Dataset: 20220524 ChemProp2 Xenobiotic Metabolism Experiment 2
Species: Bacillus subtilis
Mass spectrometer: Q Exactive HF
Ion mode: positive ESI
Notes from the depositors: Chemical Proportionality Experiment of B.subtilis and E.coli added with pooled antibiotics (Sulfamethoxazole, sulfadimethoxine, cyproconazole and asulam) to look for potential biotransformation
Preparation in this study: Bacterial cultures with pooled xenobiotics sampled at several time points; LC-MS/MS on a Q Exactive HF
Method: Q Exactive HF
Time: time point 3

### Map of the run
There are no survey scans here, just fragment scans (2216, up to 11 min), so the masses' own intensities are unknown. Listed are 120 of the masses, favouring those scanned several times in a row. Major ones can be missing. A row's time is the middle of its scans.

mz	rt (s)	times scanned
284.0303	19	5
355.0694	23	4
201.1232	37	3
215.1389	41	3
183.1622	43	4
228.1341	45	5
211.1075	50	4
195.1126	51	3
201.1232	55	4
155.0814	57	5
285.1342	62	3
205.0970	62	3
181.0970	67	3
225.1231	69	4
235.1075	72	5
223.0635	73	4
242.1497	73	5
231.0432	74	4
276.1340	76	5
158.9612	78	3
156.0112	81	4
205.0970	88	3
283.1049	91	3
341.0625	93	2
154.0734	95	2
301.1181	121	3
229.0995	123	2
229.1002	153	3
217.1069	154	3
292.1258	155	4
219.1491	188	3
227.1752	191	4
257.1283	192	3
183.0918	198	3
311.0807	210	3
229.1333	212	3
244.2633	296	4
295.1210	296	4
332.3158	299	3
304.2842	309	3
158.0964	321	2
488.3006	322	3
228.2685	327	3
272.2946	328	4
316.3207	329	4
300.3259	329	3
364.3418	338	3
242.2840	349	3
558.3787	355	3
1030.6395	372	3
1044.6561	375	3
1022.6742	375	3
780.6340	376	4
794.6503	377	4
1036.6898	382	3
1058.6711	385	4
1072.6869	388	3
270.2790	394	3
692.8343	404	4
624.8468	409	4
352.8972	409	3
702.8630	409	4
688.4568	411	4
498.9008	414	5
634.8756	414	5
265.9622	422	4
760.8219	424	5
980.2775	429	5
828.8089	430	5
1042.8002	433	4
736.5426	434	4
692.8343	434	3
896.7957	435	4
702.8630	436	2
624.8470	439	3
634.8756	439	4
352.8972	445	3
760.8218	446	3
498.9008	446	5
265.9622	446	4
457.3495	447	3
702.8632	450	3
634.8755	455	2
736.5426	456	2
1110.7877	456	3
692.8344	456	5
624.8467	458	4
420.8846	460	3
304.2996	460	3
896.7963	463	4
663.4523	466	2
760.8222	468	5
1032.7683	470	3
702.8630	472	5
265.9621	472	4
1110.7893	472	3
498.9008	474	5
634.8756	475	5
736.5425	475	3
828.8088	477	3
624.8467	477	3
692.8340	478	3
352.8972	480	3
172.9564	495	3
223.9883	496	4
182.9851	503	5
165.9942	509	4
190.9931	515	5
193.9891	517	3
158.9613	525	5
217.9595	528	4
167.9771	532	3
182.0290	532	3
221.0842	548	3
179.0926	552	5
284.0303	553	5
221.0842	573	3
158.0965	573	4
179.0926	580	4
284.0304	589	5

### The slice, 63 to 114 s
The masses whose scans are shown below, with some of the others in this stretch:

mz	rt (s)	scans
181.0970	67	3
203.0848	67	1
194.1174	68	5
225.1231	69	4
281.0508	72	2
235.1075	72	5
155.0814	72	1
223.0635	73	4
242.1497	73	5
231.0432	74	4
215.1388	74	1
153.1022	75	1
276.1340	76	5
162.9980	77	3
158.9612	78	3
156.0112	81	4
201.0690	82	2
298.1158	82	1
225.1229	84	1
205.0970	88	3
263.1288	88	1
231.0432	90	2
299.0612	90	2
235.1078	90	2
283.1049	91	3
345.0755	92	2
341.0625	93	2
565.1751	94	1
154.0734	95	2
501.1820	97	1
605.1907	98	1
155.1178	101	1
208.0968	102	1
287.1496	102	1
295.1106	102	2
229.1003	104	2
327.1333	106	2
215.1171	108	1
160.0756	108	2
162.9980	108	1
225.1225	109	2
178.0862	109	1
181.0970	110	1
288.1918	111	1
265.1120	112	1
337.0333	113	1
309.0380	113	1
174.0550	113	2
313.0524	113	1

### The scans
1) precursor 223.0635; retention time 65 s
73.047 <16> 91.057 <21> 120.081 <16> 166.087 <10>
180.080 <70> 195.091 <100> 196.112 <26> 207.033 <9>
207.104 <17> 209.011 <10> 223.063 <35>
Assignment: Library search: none. No confident formula. By mass alone: 120.081 C8H10N+. Often a marker: 120.081 (phenylalanine immonium); isomers are possible.

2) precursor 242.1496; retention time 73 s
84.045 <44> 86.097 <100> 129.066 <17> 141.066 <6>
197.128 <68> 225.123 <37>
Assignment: Tentatively CC(C)CC1NC(=O)C(CCC(N)=O)NC1=O or a related isomer (C11H19N3O3, [M+H]+). Estimated probability 0.64. Class: Carboxylic acids and derivatives.
Annotated peaks: 84.045 C4H6NO+; 86.097 C5H12N+; 129.066 C5H9N2O2+; 141.066 C6H9N2O2+; 197.128 C10H17N2O2+ loss of CH3NO; 225.123 C11H17N2O3+ loss of NH3

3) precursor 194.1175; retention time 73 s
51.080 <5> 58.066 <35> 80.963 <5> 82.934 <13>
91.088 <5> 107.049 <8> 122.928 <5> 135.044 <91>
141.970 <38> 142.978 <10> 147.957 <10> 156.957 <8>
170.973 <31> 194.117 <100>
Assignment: Likely formula C11H15NO2 ([M+H]+, ion C11H16NO2+). This scan alone may not settle the call. Estimated probability 0.85.
Annotated peaks: 58.066 C3H8N+; 107.049 C7H7O+ loss of C4H9NO; 135.044 C8H7O2+ loss of C3H9N; 194.117 C11H16NO2+ (precursor)

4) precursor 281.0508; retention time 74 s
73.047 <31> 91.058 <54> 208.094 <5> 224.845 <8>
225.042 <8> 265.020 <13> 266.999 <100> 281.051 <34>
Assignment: Reads as siloxane background ion. Estimated probability 0.95.

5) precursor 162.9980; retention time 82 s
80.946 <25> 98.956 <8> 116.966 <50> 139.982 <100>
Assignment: Reads as inorganic or metal-containing ion. Estimated probability 0.80.

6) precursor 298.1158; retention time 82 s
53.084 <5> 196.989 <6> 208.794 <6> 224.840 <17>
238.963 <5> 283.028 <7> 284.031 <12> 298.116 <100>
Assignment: Ion formula C14H17N3NaO3+; adduct and structure open. This ion alone may not settle the call.

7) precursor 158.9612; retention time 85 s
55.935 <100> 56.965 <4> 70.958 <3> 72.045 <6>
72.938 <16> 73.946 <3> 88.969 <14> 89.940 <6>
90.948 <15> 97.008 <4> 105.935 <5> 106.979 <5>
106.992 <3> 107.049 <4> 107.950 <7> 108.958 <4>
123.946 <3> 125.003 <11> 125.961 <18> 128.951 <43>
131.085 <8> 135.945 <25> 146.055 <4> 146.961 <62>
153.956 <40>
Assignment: Reads as inorganic or metal-containing ion. Estimated probability 0.80.

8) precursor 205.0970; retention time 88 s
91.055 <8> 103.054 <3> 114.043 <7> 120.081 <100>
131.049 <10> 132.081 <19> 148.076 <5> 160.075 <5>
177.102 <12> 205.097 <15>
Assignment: Tentatively O=C1CNC(=O)C(Cc2ccccc2)N1 or a related isomer (C11H12N2O2, [M+H]+). Estimated probability 0.58. Class: Carboxylic acids and derivatives.
Annotated peaks: 91.055 C7H7+; 120.081 C8H10N+ loss of C3H3NO2; 131.049 C9H7O+ loss of C2H6N2O; 132.081 C9H10N+ loss of C2H3NO2; 148.076 C9H10NO+ loss of C2H3NO; 160.075 C10H10NO+ loss of CH3NO; 177.102 C10H13N2O+ loss of CO; 205.097 C11H13N2O2+ (precursor)

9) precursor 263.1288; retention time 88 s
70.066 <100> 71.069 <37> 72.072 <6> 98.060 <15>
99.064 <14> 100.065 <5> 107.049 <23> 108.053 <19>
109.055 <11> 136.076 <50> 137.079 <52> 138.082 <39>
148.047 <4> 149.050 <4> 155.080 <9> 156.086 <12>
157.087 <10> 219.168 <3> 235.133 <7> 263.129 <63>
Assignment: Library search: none. No confident formula. By mass alone: 107.049 C7H7O+, 98.060 C5H8NO+, 70.066 C4H8N+. Often a marker: 70.066 (proline immonium); isomers are possible.

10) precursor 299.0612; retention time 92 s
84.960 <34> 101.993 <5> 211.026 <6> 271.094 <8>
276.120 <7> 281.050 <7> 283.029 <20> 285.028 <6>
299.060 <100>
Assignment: Reads as metal adduct ion. This scan alone may not settle the call. Estimated probability 0.73.

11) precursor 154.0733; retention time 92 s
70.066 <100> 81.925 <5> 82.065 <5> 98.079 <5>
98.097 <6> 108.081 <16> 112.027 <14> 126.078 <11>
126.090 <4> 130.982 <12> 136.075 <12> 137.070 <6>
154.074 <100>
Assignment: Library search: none. No confident formula. Mass differences fit CO to 126.078, C3H6 to 112.027. By mass alone: 108.081 C7H10N+.

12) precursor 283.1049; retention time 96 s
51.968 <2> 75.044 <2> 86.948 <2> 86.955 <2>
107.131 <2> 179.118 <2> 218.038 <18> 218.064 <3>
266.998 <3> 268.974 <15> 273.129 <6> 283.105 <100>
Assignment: Ion formula C14H16N2NaO3+; adduct and structure open. This ion alone may not settle the call.

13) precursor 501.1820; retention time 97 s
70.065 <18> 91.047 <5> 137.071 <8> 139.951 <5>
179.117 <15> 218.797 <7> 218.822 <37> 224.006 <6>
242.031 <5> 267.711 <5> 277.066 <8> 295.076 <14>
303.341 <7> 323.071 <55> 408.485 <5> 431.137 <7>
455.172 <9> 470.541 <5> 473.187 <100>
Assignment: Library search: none. No confident formula. Mass differences fit CO to 473.187. By mass alone: 137.071 C7H9N2O+, 70.065 C4H8N+. Often a marker: 70.065 (proline immonium); isomers are possible.

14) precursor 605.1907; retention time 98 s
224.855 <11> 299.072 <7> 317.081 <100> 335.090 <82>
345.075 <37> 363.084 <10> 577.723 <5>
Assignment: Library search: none. Tentative formulas, best first: C27H33N4O10S+, score 0.14.

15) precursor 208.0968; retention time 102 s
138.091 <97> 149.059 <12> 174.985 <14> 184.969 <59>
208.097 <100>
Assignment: Likely formula C11H13NO3 ([M+H]+, ion C11H14NO3+). This scan alone may not settle the call. Estimated probability 0.72.
Annotated peaks: 138.091 C8H12NO+ loss of C3H2O2; 149.059 C9H9O2+ loss of C2H5NO; 208.097 C11H14NO3+ (precursor)

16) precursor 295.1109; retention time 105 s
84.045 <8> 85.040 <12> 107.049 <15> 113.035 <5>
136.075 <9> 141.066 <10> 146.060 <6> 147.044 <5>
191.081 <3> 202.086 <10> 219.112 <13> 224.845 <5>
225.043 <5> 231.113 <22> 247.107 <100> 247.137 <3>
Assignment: [M+H]+ of C14H18N2O3S; probably CSCCC1NC(=O)C(Cc2ccc(O)cc2)NC1=O or a near isomer. Estimated probability 0.76. Class: Carboxylic acids and derivatives.
Annotated peaks: 84.045 C4H6NO+; 85.040 C3H5N2O+; 107.049 C7H7O+; 113.035 C4H5N2O2+; 136.075 C8H10NO+; 141.066 C6H9N2O2+; 146.060 C9H8NO+; 147.044 C9H7O2+; 202.086 C12H12NO2+ loss of C2H7NOS; 219.112 C12H15N2O2+ loss of C2H4OS; 231.113 C13H15N2O2+ loss of CH4OS; 247.107 C13H15N2O3+ loss of CH4S

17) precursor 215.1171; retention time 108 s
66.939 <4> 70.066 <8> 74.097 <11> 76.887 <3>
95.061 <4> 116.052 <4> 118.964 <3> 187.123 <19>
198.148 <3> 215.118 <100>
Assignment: Best ion formula, uncertain: C13H15N2O+. Estimated probability 0.72.
Annotated peaks: 70.066 C4H8N+; 95.061 C5H7N2+; 187.123 C12H15N2+ loss of CO; 215.118 C13H15N2O+ (precursor)

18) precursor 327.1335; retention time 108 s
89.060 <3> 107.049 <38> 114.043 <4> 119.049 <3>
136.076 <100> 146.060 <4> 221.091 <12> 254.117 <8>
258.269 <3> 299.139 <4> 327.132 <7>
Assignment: [M+H]+ of C18H18N2O4; probably O=C1NC(Cc2ccc(O)cc2)C(=O)NC1Cc1ccc(O)cc1 or a near isomer. Estimated probability 0.78. Class: Carboxylic acids and derivatives.
Annotated peaks: 107.049 C7H7O+; 136.076 C8H10NO+; 327.132 C18H19N2O4+ (precursor)

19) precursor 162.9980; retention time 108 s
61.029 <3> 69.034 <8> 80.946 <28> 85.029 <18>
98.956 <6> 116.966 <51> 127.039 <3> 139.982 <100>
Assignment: Reads as inorganic or metal-containing ion. This scan alone may not settle the call. Estimated probability 0.78.

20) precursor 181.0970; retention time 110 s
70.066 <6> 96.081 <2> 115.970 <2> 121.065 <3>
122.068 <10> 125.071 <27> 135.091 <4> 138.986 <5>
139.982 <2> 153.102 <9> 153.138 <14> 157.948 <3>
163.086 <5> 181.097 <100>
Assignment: Ion formula C9H13N2O2+; adduct and structure open. This scan alone may not settle the call. Estimated probability 0.97.
Annotated peaks: 70.066 C4H8N+; 96.081 C6H10N+ loss of C3H3NO2; 121.065 C8H9O+ loss of CH4N2O; 125.071 C6H9N2O+ loss of C3H4O; 135.091 C8H11N2+ loss of CH2O2; 153.102 C8H13N2O+ loss of CO; 163.086 C9H11N2O+ loss of H2O; 181.097 C9H13N2O2+ (precursor)

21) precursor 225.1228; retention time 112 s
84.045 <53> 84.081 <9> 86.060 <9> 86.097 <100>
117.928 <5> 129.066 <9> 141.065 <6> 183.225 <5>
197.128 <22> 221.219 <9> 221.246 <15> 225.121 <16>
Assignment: Best ion formula, uncertain: C11H17N2O3+. This scan alone may not settle the call. Estimated probability 0.82.
Possible structures for C11H18N2O4 [M+H-H2O]+ (probability): Pyroglutamylleucine, CC(C)CC(NC(=O)C1CCC(=O)N1)C(=O)O, p=0.10; CC(C)CC1NC(=O)C(CCC(=O)O)NC1=O, p=0.10; something else, p=0.80
Annotated peaks: 84.045 C4H6NO+; 84.081 C5H10N+; 86.060 C4H8NO+; 86.097 C5H12N+; 129.066 C5H9N2O2+ loss of C6H8O; 141.065 C6H9N2O2+ loss of C5H8O; 197.128 C10H17N2O2+ loss of CO; 225.121 C11H17N2O3+ (precursor)

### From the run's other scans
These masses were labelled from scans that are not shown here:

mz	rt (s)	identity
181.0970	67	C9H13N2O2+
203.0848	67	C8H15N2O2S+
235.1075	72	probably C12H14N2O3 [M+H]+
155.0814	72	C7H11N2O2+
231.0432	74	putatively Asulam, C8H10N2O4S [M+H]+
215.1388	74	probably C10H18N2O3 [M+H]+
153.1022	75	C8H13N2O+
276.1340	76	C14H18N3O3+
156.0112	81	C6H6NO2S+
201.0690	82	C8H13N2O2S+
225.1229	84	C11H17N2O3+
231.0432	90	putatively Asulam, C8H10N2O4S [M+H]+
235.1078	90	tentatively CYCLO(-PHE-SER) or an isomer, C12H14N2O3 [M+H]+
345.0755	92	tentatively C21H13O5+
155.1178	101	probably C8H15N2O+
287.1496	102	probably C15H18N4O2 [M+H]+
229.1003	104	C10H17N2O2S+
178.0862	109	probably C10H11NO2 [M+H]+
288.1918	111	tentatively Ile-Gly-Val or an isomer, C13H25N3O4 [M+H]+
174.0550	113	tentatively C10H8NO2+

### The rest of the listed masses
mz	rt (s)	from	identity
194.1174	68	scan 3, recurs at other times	probably C11H15NO2 [M+H]+ (perhaps background, or a peak's tail)
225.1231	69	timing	probably [M+H-NH3]+ of the molecule that gives 242.1497 (tentatively CC(C)CC1NC(=O)C(CCC(N)=O)NC1=O or an isomer)
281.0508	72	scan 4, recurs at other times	probably a siloxane background ion (perhaps background, or a peak's tail)
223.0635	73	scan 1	no label
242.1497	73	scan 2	tentatively CC(C)CC1NC(=O)C(CCC(N)=O)NC1=O or an isomer, C11H19N3O3 [M+H]+
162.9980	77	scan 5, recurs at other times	probably an inorganic or metal-containing ion (perhaps background, or a peak's tail)
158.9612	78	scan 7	probably an inorganic or metal-containing ion
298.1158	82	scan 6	probably C14H17N3NaO3+
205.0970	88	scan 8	tentatively O=C1CNC(=O)C(Cc2ccccc2)N1 or an isomer, C11H12N2O2 [M+H]+
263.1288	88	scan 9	no label
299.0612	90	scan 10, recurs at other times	probably a metal adduct ion (perhaps background, or a peak's tail)
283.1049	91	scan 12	probably C14H16N2NaO3+
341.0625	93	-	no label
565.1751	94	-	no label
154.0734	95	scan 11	no label
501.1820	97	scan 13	no label
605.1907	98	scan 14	no label
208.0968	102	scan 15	probably C11H13NO3 [M+H]+
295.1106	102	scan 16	likely CSCCC1NC(=O)C(Cc2ccc(O)cc2)NC1=O or an isomer, C14H18N2O3S [M+H]+
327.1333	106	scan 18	likely O=C1NC(Cc2ccc(O)cc2)C(=O)NC1Cc1ccc(O)cc1 or an isomer, C18H18N2O4 [M+H]+
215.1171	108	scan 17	tentatively C13H15N2O+
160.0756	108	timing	probably [M+H-H2O]+ of the molecule that gives 178.0862 (C10H11NO2)
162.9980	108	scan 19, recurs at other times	probably an inorganic or metal-containing ion (perhaps background, or a peak's tail)
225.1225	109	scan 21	tentatively C11H17N2O3+
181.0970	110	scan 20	probably C9H13N2O2+
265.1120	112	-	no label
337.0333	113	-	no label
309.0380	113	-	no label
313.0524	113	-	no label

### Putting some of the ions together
- At 73 s, 2 masses probably come from one molecule, tentatively CC(C)CC1NC(=O)C(CCC(N)=O)NC1=O or an isomer (C11H19N3O3): 242.1497 [M+H]+ and 225.1231 [M+H-NH3]+.
- At 109 s, 2 masses probably come from one molecule, C10H11NO2: 178.0862 [M+H]+ and 160.0756 [M+H-H2O]+.